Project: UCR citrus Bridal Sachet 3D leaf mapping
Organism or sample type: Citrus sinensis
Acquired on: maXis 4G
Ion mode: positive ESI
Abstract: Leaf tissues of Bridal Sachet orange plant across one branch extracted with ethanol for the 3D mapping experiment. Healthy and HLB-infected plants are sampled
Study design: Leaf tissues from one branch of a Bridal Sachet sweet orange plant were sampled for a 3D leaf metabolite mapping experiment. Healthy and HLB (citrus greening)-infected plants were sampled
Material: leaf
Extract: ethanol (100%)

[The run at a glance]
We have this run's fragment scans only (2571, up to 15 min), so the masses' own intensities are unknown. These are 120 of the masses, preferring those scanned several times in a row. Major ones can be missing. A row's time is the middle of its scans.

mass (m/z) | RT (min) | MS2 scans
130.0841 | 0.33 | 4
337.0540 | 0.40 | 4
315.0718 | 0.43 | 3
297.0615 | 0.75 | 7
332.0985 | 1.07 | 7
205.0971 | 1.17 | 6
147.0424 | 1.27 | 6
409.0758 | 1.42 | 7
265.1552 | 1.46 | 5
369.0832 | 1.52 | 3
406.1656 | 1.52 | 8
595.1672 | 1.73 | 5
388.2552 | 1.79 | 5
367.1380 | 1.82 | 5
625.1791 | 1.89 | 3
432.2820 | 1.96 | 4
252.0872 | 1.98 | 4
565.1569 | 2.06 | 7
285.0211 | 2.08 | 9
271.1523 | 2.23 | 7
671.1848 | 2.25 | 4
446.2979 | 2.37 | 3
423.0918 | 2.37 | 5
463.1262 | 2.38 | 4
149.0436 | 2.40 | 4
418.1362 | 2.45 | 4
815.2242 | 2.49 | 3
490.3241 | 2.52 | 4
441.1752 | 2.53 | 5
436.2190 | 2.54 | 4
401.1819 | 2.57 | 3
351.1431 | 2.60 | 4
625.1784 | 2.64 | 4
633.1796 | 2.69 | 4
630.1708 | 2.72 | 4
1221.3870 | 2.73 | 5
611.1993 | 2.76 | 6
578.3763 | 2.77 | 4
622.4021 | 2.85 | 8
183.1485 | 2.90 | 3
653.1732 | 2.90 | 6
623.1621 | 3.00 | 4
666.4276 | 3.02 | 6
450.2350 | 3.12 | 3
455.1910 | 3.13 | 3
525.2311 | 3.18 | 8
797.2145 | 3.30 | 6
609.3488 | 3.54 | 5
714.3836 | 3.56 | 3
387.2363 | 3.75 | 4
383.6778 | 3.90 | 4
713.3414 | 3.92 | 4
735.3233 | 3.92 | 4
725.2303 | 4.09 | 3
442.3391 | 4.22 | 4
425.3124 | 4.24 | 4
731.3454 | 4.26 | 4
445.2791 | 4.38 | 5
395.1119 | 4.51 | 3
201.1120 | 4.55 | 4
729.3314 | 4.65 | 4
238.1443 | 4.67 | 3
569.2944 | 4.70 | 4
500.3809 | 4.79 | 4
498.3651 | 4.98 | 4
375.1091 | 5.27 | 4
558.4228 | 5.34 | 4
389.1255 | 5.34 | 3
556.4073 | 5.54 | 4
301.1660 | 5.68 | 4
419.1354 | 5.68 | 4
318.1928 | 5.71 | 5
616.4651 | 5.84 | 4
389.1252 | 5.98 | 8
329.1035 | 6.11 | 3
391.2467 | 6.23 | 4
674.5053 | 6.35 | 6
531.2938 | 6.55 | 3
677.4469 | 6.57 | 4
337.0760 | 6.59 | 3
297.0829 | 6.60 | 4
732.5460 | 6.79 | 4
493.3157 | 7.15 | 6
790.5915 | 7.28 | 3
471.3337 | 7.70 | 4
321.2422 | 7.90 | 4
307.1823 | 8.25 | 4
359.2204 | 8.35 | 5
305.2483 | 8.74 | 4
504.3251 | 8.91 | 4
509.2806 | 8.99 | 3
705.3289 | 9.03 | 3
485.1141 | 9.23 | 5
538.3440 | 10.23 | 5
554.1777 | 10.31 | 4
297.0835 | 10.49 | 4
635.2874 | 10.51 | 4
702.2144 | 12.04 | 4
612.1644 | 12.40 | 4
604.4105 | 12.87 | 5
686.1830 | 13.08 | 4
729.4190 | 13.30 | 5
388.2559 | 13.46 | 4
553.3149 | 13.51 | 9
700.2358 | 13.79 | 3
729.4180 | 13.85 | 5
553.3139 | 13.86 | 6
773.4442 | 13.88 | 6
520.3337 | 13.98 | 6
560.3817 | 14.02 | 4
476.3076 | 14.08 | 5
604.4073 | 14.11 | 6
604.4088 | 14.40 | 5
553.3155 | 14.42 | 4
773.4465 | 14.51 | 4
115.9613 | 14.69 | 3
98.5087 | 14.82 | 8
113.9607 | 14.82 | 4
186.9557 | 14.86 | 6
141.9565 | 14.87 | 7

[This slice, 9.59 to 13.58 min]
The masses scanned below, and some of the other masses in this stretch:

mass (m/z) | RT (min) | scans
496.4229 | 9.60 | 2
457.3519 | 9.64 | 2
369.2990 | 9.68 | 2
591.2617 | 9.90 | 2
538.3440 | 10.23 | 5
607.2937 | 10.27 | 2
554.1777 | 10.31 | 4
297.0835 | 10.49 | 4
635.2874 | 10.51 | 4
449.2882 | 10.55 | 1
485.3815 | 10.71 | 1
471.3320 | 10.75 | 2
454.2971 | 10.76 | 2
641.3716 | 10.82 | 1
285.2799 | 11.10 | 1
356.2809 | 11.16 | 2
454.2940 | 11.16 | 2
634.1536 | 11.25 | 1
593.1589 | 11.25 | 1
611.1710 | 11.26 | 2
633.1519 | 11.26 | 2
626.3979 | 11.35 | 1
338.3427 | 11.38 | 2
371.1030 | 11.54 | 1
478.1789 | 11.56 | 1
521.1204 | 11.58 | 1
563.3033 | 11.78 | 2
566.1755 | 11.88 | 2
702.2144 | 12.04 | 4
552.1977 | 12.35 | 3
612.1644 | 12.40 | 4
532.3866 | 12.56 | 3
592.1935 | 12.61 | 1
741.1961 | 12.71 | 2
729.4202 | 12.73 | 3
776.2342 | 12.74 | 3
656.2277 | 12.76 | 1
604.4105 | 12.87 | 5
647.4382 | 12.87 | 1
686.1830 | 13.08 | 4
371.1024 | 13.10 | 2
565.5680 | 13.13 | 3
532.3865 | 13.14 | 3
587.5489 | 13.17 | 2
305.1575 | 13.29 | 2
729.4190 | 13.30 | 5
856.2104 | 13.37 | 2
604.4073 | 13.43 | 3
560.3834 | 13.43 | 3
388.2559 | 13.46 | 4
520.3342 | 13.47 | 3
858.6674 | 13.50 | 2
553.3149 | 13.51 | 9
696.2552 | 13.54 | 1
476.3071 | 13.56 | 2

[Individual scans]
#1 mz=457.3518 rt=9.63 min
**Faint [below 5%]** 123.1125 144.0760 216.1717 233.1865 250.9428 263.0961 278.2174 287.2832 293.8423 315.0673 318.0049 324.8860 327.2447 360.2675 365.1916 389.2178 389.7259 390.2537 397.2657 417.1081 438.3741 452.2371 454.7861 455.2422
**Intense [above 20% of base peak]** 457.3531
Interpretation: Composition C24H50NaO6+; not identified further. This ion alone may not settle the call.

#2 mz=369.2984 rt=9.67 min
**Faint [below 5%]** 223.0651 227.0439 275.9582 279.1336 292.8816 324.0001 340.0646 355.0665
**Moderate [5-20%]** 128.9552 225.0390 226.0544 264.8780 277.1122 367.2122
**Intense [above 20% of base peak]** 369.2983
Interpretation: Composition C20H42NaO4+; not identified further. This ion alone may not settle the call.

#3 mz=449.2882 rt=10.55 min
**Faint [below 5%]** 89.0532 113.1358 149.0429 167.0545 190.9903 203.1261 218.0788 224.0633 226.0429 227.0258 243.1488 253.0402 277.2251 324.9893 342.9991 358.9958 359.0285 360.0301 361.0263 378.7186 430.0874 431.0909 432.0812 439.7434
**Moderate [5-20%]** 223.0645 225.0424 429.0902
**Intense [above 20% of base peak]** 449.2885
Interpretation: Likely siloxane background ion.

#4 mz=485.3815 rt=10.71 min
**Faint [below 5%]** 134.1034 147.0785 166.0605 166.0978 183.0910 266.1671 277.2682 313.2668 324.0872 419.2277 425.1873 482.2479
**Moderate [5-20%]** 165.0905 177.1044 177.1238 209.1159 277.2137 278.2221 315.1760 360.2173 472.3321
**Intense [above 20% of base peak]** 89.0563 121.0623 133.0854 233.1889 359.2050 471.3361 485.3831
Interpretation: Composition C26H54NaO6+; not identified further. This ion alone may not settle the call.

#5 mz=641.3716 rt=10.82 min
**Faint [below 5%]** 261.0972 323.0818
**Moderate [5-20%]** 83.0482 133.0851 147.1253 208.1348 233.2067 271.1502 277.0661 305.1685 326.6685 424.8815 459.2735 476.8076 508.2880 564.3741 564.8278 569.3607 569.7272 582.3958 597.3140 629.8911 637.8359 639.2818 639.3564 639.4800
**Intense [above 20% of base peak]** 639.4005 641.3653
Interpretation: Composition C32H58KO10+; not identified further. This ion alone may not settle the call.

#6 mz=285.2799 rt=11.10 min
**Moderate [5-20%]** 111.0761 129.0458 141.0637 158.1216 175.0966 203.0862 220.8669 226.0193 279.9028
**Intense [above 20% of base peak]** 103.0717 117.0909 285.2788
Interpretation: Composition C18H37O2+; not identified further. This scan alone may not settle the call.

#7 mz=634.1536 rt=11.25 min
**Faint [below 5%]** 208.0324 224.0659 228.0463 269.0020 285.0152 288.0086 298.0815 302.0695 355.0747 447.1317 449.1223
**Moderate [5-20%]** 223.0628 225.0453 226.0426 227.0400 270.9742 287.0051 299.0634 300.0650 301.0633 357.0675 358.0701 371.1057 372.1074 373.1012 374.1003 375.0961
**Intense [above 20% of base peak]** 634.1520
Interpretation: Formula candidates: C32H28NO13+, score 0.12. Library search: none.

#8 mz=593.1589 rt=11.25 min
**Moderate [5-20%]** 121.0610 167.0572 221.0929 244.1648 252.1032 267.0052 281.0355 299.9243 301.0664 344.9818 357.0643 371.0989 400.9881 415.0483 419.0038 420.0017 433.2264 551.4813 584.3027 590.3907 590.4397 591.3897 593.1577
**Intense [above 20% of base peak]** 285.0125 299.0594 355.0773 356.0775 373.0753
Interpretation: Likely siloxane background ion. This scan alone may not settle the call.

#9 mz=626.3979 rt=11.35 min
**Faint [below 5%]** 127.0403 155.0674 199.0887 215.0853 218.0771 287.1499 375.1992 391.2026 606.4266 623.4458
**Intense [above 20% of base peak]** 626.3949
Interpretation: Likely siloxane background ion. This scan alone may not settle the call.

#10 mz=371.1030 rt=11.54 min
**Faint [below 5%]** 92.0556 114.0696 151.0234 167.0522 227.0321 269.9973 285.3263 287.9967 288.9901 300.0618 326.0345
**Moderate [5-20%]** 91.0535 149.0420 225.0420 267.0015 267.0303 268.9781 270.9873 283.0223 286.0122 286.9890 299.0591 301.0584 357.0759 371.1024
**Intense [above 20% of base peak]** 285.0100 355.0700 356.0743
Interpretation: Likely siloxane background ion.

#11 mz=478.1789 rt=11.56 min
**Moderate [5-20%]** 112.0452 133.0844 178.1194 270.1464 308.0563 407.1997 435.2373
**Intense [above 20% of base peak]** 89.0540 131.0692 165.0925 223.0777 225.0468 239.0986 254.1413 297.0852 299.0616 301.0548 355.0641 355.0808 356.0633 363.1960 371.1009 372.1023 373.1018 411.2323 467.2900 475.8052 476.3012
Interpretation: Likely siloxane background ion. This scan alone may not settle the call.

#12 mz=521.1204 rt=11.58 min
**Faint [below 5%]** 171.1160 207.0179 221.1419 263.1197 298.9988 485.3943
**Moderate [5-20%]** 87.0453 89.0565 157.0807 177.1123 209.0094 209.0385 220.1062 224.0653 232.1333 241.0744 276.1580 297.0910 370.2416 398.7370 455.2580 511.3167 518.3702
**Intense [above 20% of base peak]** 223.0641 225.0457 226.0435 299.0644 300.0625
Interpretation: Likely siloxane background ion.

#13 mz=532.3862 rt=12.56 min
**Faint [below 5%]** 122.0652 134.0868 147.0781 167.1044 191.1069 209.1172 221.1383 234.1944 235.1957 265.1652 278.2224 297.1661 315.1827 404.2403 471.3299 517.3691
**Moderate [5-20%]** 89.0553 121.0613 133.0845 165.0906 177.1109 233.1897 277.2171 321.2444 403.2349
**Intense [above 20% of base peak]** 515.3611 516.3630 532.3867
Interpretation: Composition C28H54NO8+; not identified further.

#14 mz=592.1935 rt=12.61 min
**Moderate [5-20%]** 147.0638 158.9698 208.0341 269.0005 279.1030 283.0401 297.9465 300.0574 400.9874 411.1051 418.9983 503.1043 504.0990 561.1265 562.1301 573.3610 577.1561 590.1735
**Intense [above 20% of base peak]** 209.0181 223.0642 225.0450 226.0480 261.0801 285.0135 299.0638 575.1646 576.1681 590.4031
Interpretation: Likely siloxane background ion. This scan alone may not settle the call.

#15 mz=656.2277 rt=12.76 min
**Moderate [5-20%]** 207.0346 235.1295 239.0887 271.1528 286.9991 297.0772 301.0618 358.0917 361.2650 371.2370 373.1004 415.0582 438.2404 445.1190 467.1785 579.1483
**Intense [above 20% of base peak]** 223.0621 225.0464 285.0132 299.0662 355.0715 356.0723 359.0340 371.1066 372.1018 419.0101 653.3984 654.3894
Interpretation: Likely siloxane background ion. This scan alone may not settle the call.

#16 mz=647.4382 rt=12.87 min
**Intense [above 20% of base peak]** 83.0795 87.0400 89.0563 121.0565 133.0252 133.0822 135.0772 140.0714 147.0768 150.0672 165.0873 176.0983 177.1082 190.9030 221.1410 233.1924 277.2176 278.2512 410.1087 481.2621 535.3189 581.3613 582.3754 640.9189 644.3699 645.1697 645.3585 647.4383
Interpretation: Tentative composition C34H63O11+. This scan alone may not settle the call. Some main peaks are unassigned, so the spectrum may be mixed.

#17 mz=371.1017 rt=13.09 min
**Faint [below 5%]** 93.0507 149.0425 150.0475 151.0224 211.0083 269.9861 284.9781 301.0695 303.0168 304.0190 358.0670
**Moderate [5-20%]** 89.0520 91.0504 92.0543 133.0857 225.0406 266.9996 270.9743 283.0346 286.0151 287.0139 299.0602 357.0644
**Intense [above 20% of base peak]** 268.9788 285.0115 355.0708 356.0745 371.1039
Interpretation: Likely siloxane background ion.

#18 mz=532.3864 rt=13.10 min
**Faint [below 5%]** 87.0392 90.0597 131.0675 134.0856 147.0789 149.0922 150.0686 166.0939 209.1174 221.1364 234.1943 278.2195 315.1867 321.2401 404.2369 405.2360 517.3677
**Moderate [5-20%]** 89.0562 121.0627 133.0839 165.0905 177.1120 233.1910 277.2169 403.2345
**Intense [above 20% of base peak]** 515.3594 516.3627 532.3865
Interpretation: Likely CC(C)(C)CC(C)(C)c1ccc(OCCOCCOCCOCCOCCOCCOCCO)cc1 (C28H50O8, [M+NH4]+). Likely class: Benzene and substituted derivatives.
Structure candidates for C28H50O8 [M+NH4]+, most likely first:
- CC(C)(C)CC(C)(C)c1ccc(OCCOCCOCCOCCOCCOCCOCCO)cc1 0.76
- CCCCCC(C)(C)c1ccc(OCCOCCOCCOCCOCCOCCOCCO)cc1 0.04
- not listed 0.20
Peak assignments:
- m/z 532.3865 precursor
- m/z 515.3594 C28H51O8+ loss of NH3
- m/z 403.2345 C20H35O8+ loss of C8H19N
- m/z 277.2169 C18H29O2+
- m/z 233.1910 C16H25O+
- m/z 209.1174 C12H17O3+
- m/z 165.0905 C10H13O2+
- m/z 147.0789 C10H11O+

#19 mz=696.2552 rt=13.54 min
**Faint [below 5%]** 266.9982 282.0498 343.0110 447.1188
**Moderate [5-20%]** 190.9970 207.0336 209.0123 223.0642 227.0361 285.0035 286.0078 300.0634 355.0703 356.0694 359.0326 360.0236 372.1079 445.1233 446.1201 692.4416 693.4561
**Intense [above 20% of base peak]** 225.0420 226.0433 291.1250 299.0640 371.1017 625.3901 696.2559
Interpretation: Likely siloxane background ion.

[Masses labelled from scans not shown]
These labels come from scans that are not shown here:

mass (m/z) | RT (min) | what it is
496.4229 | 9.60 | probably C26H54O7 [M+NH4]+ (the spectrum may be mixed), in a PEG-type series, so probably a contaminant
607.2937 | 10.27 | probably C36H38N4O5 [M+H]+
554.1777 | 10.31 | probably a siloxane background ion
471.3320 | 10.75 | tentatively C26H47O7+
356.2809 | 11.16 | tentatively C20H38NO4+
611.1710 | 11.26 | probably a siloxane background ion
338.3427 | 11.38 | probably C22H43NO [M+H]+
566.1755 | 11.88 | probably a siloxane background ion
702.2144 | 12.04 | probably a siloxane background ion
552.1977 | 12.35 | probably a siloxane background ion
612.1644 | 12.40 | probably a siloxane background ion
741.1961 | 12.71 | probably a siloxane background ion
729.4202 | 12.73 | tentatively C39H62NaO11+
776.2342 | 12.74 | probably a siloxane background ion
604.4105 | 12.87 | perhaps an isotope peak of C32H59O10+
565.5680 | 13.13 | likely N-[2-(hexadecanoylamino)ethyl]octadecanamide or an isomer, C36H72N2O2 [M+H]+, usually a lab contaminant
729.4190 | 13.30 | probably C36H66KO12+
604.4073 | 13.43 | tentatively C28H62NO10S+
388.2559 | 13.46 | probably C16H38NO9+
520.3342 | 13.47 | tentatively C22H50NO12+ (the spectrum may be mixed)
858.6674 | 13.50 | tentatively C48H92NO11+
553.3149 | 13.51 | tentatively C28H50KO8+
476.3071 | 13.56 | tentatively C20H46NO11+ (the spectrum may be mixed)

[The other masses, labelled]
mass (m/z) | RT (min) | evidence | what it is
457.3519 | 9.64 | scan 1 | probably C24H50NaO6+
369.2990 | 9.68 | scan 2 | probably C20H42NaO4+
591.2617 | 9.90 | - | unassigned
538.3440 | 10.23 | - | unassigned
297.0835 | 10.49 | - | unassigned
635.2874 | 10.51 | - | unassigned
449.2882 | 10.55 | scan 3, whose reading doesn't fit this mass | unassigned
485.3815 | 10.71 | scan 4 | probably C26H54NaO6+
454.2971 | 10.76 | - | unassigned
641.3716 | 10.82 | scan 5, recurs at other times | probably C32H58KO10+ (perhaps background, or a peak's tail)
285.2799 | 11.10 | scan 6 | probably C18H37O2+
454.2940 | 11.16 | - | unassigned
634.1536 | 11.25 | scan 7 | unassigned
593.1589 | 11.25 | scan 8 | probably a siloxane background ion
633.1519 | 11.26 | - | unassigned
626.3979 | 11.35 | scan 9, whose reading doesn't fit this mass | unassigned
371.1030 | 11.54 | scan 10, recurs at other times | probably a siloxane background ion (perhaps background, or a peak's tail)
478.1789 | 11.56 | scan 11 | probably a siloxane background ion
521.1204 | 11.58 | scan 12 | probably a siloxane background ion
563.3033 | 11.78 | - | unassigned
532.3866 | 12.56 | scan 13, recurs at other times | probably C28H54NO8+ (perhaps background, or a peak's tail)
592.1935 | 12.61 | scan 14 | probably a siloxane background ion
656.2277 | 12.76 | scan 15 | probably a siloxane background ion
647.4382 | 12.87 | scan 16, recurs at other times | tentatively C34H63O11+ (the spectrum may be mixed) (perhaps background, or a peak's tail)
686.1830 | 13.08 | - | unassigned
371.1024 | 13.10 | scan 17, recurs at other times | probably a siloxane background ion (perhaps background, or a peak's tail)
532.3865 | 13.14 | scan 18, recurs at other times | likely CC(C)(C)CC(C)(C)c1ccc(OCCOCCOCCOCCOCCOCCOCCO)cc1, C28H50O8 [M+NH4]+, usually a lab contaminant (perhaps background, or a peak's tail)
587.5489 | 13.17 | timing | probably [M+Na]+ of the molecule that gives 565.5680 (likely N-[2-(hexadecanoylamino)ethyl]octadecanamide or an isomer), usually a lab contaminant
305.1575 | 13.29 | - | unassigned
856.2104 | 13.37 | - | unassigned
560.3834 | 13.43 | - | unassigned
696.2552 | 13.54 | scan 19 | probably a siloxane background ion

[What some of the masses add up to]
- At 13.13 min, 2 masses probably come from one molecule, likely N-[2-(hexadecanoylamino)ethyl]octadecanamide or an isomer (C36H72N2O2), usually a lab contaminant: 565.5680 [M+H]+ and 587.5489 [M+Na]+.